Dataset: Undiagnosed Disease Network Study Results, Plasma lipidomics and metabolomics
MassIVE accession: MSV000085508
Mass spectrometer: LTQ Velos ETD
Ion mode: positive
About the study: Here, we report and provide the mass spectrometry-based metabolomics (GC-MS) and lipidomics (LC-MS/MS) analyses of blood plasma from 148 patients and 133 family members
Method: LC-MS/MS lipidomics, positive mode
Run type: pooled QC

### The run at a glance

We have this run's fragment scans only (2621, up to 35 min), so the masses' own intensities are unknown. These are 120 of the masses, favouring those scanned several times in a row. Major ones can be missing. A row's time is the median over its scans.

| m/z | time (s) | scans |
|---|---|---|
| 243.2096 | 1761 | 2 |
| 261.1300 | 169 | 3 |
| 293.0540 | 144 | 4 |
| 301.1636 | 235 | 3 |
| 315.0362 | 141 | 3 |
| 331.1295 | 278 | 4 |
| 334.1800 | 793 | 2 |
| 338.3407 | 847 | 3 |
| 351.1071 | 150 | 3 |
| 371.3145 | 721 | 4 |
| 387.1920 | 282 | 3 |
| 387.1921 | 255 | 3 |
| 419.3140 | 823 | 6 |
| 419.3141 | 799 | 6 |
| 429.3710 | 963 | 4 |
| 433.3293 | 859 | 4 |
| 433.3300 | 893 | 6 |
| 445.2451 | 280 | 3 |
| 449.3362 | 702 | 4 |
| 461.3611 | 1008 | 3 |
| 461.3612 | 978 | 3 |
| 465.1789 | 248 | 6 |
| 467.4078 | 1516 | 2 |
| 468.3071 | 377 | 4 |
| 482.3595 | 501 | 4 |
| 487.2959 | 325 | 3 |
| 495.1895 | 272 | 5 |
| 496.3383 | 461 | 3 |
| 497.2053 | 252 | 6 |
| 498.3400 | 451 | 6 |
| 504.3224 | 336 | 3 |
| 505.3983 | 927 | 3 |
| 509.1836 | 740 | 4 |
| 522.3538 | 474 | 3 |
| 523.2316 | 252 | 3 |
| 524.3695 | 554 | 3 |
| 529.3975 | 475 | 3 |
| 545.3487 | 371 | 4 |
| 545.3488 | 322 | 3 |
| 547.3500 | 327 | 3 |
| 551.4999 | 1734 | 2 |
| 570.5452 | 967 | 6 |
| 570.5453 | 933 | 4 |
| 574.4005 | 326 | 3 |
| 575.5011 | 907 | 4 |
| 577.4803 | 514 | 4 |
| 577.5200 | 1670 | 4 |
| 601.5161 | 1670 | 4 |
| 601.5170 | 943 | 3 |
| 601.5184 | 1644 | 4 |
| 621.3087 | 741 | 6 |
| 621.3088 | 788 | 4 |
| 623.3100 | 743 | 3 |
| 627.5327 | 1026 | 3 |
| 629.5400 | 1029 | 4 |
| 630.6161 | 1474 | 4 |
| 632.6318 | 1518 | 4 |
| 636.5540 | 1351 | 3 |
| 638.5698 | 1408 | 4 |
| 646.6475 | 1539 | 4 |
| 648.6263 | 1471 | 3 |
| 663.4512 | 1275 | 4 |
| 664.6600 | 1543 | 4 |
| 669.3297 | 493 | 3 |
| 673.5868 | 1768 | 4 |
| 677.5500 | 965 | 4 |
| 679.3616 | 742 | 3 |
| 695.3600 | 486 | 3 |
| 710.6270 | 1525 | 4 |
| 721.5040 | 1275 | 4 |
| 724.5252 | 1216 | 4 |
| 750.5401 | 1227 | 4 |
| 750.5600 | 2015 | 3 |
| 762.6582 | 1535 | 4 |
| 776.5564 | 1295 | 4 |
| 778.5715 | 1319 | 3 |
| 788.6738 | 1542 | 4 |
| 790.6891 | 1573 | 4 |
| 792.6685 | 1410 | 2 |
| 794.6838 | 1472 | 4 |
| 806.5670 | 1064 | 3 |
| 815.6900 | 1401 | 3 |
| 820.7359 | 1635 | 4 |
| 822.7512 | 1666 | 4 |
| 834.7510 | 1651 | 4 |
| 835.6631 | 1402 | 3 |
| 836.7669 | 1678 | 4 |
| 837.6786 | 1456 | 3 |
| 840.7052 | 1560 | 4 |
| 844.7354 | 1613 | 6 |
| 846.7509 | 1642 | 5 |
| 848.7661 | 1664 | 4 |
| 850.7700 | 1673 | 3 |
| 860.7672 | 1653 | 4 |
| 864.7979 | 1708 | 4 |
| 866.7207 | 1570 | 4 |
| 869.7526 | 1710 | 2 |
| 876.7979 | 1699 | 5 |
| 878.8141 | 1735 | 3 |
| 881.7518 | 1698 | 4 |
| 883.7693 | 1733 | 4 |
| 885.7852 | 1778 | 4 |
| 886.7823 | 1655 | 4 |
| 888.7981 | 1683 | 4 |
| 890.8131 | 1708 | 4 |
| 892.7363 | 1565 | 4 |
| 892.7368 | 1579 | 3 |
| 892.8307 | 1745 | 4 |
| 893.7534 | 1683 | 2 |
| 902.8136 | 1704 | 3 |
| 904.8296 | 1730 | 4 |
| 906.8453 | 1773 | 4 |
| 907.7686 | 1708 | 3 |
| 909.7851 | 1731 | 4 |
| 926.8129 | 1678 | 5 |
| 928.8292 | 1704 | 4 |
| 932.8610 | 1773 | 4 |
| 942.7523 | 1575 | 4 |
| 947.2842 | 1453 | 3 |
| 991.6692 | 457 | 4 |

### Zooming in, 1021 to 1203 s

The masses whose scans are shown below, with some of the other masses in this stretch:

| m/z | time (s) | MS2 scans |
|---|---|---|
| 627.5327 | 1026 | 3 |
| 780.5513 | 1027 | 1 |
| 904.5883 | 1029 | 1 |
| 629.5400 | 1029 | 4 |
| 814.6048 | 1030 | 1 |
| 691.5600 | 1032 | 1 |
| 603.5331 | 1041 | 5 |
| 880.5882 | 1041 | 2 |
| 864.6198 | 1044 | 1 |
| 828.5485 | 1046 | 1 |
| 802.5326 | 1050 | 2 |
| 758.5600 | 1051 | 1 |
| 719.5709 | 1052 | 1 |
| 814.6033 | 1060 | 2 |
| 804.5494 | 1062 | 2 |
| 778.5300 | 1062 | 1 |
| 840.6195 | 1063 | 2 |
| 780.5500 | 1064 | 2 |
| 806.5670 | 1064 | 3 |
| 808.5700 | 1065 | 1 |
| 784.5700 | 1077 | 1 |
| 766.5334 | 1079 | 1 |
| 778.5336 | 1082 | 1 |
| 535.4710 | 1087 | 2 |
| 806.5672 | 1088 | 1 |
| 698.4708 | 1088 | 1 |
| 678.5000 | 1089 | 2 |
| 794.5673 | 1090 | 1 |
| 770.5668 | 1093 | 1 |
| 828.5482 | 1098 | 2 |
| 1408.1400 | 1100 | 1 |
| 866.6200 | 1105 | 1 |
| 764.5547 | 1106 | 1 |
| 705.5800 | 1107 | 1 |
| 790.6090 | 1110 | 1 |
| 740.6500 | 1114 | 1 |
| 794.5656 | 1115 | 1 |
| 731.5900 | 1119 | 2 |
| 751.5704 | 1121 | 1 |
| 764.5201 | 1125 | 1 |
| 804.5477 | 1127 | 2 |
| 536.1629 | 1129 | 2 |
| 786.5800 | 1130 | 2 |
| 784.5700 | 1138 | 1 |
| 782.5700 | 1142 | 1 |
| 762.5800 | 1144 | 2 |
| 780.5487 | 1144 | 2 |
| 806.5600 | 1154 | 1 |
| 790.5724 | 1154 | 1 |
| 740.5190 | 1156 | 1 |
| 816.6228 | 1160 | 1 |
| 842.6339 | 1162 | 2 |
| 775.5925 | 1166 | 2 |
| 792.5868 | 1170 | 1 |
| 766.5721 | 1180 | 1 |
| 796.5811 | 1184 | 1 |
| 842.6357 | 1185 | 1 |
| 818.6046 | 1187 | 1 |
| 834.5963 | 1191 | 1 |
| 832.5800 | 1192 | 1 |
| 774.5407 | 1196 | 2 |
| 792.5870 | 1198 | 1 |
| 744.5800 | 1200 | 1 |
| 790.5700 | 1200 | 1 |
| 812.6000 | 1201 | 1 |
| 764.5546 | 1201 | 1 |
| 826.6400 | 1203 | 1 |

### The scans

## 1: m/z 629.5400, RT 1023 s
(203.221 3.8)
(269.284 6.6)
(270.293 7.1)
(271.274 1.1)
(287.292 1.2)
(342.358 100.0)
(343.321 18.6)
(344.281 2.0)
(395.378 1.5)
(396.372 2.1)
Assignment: Ion formula probably C41H71O4+. The selected precursor is its M+2 isotope peak.

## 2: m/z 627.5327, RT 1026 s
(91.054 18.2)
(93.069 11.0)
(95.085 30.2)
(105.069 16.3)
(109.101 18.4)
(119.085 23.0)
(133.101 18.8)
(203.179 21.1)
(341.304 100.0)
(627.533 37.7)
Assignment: Ion formula probably C41H71O4+.
Peak assignments:
m/z 627.533 C41H71O4+ (precursor)
m/z 341.304 C21H41O3+
m/z 203.179 C15H23+
m/z 133.101 C10H13+
m/z 119.085 C9H11+
m/z 109.101 C8H13+
m/z 105.069 C8H9+
m/z 95.085 C7H11+
m/z 93.069 C7H9+
m/z 91.054 C7H7+

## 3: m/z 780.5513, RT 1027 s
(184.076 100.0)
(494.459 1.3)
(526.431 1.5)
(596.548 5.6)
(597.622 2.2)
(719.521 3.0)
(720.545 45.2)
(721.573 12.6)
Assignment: Ion formula probably C44H79NO8P+.

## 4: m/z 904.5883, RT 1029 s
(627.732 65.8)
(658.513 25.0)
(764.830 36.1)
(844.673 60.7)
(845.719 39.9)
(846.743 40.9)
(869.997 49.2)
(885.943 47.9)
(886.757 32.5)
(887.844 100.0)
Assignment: Ion formula probably C47H87NO13P+. Much of the strong signal is not assigned to this ion.

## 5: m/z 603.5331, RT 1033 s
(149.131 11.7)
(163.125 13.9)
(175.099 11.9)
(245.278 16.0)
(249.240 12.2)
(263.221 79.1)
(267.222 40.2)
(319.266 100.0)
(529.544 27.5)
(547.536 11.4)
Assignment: Ion formula probably C39H71O4+.

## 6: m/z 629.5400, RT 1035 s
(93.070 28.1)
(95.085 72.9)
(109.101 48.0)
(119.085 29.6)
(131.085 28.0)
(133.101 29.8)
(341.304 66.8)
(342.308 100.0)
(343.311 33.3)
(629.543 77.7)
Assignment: Ion formula probably C41H71O4+. The selected precursor is its M+2 isotope peak.

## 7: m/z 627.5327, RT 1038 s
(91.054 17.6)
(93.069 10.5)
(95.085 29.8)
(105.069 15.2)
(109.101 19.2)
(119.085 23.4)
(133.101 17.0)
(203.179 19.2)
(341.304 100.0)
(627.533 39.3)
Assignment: Ion formula probably C41H71O4+.
Peak assignments:
m/z 627.533 C41H71O4+ (precursor)
m/z 341.304 C21H41O3+
m/z 203.179 C15H23+
m/z 133.101 C10H13+
m/z 119.085 C9H11+
m/z 109.101 C8H13+
m/z 105.069 C8H9+
m/z 95.085 C7H11+
m/z 93.069 C7H9+
m/z 91.054 C7H7+

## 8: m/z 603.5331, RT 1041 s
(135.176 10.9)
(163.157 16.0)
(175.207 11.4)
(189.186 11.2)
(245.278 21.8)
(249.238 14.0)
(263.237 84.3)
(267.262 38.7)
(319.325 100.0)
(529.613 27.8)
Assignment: Ion formula probably C39H71O4+.

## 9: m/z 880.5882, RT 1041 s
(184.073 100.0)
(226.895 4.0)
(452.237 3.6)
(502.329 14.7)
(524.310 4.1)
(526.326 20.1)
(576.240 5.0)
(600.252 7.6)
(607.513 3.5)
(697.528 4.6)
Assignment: Ion formula probably C45H87NO13P+. This scan alone may not settle the call.
Peak assignments:
m/z 697.528 C44H74O4P+
m/z 502.329 C26H49NO6P+
m/z 184.073 C5H15NO4P+

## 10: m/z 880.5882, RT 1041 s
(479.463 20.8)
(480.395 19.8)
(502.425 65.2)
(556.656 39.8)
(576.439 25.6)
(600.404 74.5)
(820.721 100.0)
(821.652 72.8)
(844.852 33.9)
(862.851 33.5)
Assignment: Ion formula probably C45H87NO13P+.

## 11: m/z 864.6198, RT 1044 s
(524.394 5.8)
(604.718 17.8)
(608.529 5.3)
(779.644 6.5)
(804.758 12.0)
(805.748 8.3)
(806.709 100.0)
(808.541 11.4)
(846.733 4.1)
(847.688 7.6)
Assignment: Ion formula probably C46H90NO11S+. This scan alone may not settle the call. Much of the strong signal is not assigned to this ion.

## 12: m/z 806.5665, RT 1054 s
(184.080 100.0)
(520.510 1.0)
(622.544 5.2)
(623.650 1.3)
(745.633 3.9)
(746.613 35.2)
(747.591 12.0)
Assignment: Ion formula probably C46H81NO8P+. This scan alone may not settle the call.

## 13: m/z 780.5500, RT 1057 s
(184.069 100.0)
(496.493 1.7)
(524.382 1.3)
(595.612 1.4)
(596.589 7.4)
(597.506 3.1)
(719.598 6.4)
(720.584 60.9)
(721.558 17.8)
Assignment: Ion formula C44H79NO8P+; adduct and structure open. This scan alone may not settle the call.

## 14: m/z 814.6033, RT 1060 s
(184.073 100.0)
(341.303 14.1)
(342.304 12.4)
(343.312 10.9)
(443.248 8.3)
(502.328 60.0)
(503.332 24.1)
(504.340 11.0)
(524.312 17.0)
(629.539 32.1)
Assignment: Unassigned.

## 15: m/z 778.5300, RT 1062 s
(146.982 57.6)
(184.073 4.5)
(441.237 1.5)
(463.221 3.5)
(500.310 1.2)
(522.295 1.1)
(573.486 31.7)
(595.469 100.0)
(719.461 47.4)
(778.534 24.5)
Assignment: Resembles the [M+Na]+ spectrum of PC 34:1 (m/z 782.5670); the precursor differs by -H4. Likely C42H78NO8P, observed as [M+Na]+. Suggests four fewer hydrogens (two more double bonds or rings). Treat the relationship as a lead only.
Peak assignments:
m/z 778.534 C42H78NNaO8P+ (precursor)
m/z 522.295 C26H46NNaO6P+
m/z 463.221 C23H37NaO6P+
m/z 146.982 C2H5NaO4P+

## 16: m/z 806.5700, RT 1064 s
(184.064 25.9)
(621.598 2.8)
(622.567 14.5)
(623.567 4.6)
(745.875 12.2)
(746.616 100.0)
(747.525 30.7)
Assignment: Ion formula C46H81NO8P+; adduct and structure open. This scan alone may not settle the call. Much of the strong signal is not assigned to this ion.

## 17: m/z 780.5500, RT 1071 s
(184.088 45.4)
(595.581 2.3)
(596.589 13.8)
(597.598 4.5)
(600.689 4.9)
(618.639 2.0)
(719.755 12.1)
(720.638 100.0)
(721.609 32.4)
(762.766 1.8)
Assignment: Ion formula probably C44H79NO8P+. This scan alone may not settle the call. Much of the strong signal is not assigned to this ion.

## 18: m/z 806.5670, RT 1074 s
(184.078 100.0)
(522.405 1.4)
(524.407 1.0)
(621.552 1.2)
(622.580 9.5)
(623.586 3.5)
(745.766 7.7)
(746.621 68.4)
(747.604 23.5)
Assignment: Ion formula probably C46H81NO8P+. Much of the strong signal is not assigned to this ion.

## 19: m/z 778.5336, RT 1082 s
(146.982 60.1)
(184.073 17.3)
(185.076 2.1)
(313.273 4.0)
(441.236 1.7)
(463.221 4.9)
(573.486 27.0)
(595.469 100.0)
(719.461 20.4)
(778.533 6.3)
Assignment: Ion formula probably C42H78NNaO8P+. Likely class: Glycerophospholipids.
Peak assignments:
m/z 778.533 C42H78NNaO8P+ (precursor)
m/z 719.461 C39H69NaO8P+
m/z 463.221 C23H37NaO6P+
m/z 313.273 C19H37O3+
m/z 146.982 C2H5NaO4P+

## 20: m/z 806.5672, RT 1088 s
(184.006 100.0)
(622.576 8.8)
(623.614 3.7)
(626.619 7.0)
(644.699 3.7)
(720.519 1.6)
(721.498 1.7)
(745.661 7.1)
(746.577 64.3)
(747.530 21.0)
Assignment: Ion formula probably C46H81NO8P+. This scan alone may not settle the call.
Peak assignments:
m/z 747.530 C44H76O7P+
m/z 622.576 C39H76NO4+

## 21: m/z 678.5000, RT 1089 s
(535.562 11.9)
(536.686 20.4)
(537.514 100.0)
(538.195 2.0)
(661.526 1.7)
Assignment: Ion formula probably C44H69ClNO2+. This scan alone may not settle the call. Much of the strong signal is not assigned to this ion.

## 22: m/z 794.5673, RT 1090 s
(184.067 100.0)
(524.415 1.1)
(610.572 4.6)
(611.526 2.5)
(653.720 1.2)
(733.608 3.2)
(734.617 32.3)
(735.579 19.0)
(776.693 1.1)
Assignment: Ion formula probably C45H81NO8P+. Much of the strong signal is not assigned to this ion.

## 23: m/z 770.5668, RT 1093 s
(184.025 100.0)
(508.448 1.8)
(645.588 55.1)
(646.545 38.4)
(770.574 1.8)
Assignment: Ion formula probably C43H81NO8P+.

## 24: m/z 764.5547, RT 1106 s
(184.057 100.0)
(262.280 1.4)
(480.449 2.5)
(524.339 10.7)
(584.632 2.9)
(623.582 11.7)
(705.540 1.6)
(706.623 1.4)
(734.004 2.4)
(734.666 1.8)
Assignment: Ion formula probably C44H79NO7P+. This scan alone may not settle the call.

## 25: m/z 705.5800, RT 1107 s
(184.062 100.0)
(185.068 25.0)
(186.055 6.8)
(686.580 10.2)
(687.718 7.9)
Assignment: Ion formula probably C40H82O7P+. This scan alone may not settle the call. Much of the strong signal is not assigned to this ion.

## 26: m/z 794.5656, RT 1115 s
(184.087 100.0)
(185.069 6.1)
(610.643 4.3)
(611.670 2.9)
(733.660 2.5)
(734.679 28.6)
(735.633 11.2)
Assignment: Ion formula probably C45H81NO8P+.

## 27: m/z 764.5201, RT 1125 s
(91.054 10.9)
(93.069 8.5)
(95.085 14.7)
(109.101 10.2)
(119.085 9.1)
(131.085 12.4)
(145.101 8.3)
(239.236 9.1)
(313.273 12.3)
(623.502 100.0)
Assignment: Ion formula C43H75NO8P+; adduct and structure open. Likely class: Glycerophospholipids.
Peak assignments:
m/z 623.502 C41H67O4+
m/z 313.273 C19H37O3+
m/z 239.236 C16H31O+
m/z 145.101 C11H13+
m/z 131.085 C10H11+
m/z 119.085 C9H11+
m/z 109.101 C8H13+
m/z 95.085 C7H11+
m/z 93.069 C7H9+
m/z 91.054 C7H7+

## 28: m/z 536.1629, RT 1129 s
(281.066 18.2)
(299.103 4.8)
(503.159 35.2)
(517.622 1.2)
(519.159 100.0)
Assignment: Reads as siloxane background ion. This scan alone may not settle the call.

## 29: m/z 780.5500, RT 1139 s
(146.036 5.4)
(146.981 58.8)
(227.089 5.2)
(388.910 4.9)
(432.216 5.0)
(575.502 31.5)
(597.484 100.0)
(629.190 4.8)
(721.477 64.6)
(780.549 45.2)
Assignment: Ion C42H80NNaO8P+, likely [M+Na]+ of C42H80NO8P; structure open. Likely class: Glycerophospholipids.
Peak assignments:
m/z 780.549 C42H80NNaO8P+ (precursor)
m/z 721.477 C39H71NaO8P+
m/z 575.502 C37H67O4+
m/z 227.089 C9H16NaO5+
m/z 146.981 C2H5NaO4P+

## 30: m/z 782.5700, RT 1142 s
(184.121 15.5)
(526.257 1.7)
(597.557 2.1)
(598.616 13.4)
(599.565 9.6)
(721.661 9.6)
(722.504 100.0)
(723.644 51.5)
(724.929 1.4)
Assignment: Ion formula probably C44H81NO8P+. This scan alone may not settle the call. Much of the strong signal is not assigned to this ion.

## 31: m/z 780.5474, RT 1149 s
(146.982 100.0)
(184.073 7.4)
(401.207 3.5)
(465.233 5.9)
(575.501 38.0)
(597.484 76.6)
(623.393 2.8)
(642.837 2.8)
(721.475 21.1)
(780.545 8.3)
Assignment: Ion C42H80NNaO8P+, likely [M+Na]+ of C42H80NO8P; structure open. Likely class: Glycerophospholipids.
Peak assignments:
m/z 780.545 C42H80NNaO8P+ (precursor)
m/z 721.475 C39H71NaO8P+
m/z 146.982 C2H5NaO4P+

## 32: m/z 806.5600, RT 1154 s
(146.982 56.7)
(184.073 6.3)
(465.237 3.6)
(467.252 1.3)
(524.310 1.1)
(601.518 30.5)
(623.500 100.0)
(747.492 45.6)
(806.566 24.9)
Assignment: Ion formula probably C44H82NNaO8P+. Likely class: Glycerophospholipids. This scan alone may not settle the call.
Peak assignments:
m/z 806.566 C44H82NNaO8P+ (precursor)
m/z 747.492 C41H73NaO8P+
m/z 601.518 C39H69O4+
m/z 146.982 C2H5NaO4P+

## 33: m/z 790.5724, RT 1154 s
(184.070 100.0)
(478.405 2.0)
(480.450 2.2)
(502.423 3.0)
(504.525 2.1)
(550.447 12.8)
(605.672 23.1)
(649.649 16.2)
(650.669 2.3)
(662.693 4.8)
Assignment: Ion formula probably C46H81NO7P+.

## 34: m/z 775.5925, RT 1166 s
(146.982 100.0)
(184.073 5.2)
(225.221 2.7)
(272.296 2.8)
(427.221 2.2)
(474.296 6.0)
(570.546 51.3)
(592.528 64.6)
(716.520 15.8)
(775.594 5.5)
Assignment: Ion formula probably C42H84N2O8P+. This scan alone may not settle the call.
Peak assignments:
m/z 775.594 C42H84N2O8P+ (precursor)
m/z 716.520 C39H75NO8P+
m/z 592.528 C37H70NO4+
m/z 474.296 C24H45NO6P+
m/z 184.073 C5H15NO4P+

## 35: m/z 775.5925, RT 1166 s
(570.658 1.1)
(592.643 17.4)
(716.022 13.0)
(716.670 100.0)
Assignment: Ion formula probably C42H84N2O8P+. This scan alone may not settle the call. Much of the strong signal is not assigned to this ion.

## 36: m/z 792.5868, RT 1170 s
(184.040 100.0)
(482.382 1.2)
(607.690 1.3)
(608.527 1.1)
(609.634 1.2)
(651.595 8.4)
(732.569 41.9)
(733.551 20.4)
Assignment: Ion formula probably C46H83NO7P+.

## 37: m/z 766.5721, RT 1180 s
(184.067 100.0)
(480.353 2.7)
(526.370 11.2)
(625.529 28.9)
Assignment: Ion formula C44H81NO7P+; adduct and structure open. Much of the strong signal is not assigned to this ion.

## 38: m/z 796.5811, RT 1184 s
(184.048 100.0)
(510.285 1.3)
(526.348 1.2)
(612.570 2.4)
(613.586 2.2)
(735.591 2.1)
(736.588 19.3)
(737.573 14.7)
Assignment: Ion formula probably C45H83NO8P+. This scan alone may not settle the call.

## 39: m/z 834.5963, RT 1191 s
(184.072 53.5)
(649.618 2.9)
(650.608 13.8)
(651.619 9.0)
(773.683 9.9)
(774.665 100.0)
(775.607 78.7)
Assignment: phosphatidylcholine; PC 40:6; C48H84NO8P; [M+H]+.
Peak assignments:
m/z 650.608 C41H80NO4+

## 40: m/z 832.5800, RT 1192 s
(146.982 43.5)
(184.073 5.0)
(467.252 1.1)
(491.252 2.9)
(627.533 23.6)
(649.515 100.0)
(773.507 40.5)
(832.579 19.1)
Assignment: Ion C46H84NNaO8P+, likely [M+Na]+ of C46H84NO8P; structure open. Likely class: Glycerophospholipids.
Peak assignments:
m/z 832.579 C46H84NNaO8P+ (precursor)
m/z 773.507 C43H75NaO8P+
m/z 627.533 C41H71O4+
m/z 146.982 C2H5NaO4P+

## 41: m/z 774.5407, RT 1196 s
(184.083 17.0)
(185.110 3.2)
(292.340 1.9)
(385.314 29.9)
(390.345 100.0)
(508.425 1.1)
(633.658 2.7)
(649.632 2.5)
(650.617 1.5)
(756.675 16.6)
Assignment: Ion formula probably C45H77NO7P+. This scan alone may not settle the call. Much of the strong signal is not assigned to this ion.

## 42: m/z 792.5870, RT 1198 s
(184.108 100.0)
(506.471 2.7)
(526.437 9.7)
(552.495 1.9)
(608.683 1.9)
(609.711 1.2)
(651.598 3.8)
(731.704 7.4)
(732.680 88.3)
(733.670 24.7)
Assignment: Ion formula probably C46H83NO7P+. Much of the strong signal is not assigned to this ion.

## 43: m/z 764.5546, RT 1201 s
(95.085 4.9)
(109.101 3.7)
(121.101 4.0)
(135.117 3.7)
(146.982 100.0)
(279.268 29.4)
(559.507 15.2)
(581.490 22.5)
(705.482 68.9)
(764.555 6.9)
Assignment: Ion C42H80NNaO7P+, likely [M+Na]+ of C42H80NO7P; structure open.
Peak assignments:
m/z 764.555 C42H80NNaO7P+ (precursor)
m/z 705.482 C39H71NaO7P+
m/z 559.507 C37H67O3+
m/z 279.268 C19H35O+
m/z 146.982 C2H5NaO4P+
m/z 121.101 C9H13+
m/z 95.085 C7H11+

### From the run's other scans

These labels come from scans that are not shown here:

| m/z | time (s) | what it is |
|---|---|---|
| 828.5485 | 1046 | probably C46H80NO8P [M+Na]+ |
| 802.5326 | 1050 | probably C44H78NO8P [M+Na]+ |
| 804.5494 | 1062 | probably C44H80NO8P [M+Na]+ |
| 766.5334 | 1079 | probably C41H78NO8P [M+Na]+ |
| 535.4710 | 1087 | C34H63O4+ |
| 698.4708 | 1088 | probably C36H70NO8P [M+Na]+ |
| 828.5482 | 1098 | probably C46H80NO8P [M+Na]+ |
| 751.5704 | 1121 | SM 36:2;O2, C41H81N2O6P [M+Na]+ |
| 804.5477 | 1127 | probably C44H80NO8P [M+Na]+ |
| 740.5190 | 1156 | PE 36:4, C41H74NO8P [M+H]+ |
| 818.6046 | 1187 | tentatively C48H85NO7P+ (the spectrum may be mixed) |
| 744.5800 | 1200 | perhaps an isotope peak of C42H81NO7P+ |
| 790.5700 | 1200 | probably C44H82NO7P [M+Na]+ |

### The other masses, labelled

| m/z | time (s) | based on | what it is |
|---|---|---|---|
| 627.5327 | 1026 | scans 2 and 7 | tentatively C41H71O4+ |
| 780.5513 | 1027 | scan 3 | tentatively C44H79NO8P+ |
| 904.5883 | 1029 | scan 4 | tentatively C47H87NO13P+ (the spectrum may be mixed) |
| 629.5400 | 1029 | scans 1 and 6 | perhaps an isotope peak of C41H71O4+ |
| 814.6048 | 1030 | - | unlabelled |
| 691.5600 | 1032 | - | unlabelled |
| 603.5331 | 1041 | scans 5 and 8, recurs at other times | tentatively C39H71O4+ (perhaps background, or a peak's tail) |
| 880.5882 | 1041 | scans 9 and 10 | tentatively C45H87NO13P+ |
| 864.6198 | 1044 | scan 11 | tentatively C46H90NO11S+ (the spectrum may be mixed) |
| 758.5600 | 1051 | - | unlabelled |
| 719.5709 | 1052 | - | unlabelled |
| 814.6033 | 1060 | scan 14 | unlabelled |
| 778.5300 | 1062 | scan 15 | probably C42H78NO8P [M+Na]+ |
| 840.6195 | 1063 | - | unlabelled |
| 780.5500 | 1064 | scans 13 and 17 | probably C44H79NO8P+ |
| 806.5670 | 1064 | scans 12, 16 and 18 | tentatively C46H81NO8P+ |
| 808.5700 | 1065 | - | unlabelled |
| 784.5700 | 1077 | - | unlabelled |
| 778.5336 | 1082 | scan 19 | tentatively C42H78NNaO8P+ |
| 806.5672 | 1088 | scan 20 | tentatively C46H81NO8P+ |
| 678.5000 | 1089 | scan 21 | tentatively C44H69ClNO2+ (the spectrum may be mixed) |
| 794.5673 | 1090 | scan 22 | tentatively C45H81NO8P+ (the spectrum may be mixed) |
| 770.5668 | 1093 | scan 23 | tentatively C43H81NO8P+ |
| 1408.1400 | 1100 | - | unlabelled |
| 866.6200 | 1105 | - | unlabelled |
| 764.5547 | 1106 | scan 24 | tentatively C44H79NO7P+ |
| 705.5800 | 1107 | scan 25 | tentatively C40H82O7P+ (the spectrum may be mixed) |
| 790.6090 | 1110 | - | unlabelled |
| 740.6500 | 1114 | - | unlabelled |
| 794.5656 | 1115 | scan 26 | tentatively C45H81NO8P+ |
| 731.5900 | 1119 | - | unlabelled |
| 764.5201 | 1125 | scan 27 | C43H75NO8P+ |
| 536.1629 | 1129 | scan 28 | probably a siloxane background ion |
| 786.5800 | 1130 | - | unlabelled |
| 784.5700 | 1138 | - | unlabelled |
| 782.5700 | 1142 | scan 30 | tentatively C44H81NO8P+ (the spectrum may be mixed) |
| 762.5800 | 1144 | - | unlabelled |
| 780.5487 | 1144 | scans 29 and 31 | probably C42H80NO8P [M+Na]+ |
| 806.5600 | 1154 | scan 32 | tentatively C44H82NNaO8P+ |
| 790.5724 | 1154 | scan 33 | tentatively C46H81NO7P+ |
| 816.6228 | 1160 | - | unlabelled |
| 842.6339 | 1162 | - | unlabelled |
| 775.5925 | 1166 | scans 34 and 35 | tentatively C42H84N2O8P+ |
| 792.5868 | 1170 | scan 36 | tentatively C46H83NO7P+ |
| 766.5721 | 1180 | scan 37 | probably C44H81NO7P+ (the spectrum may be mixed) |
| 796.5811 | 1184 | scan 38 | tentatively C45H83NO8P+ |
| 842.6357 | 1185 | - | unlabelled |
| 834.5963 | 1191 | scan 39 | PC 40:6, C48H84NO8P [M+H]+ |
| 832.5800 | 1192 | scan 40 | probably C46H84NO8P [M+Na]+ |
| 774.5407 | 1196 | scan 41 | tentatively C45H77NO7P+ (the spectrum may be mixed) |
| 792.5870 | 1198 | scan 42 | tentatively C46H83NO7P+ (the spectrum may be mixed) |
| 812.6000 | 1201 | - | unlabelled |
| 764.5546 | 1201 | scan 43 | probably C42H80NO7P [M+Na]+ |
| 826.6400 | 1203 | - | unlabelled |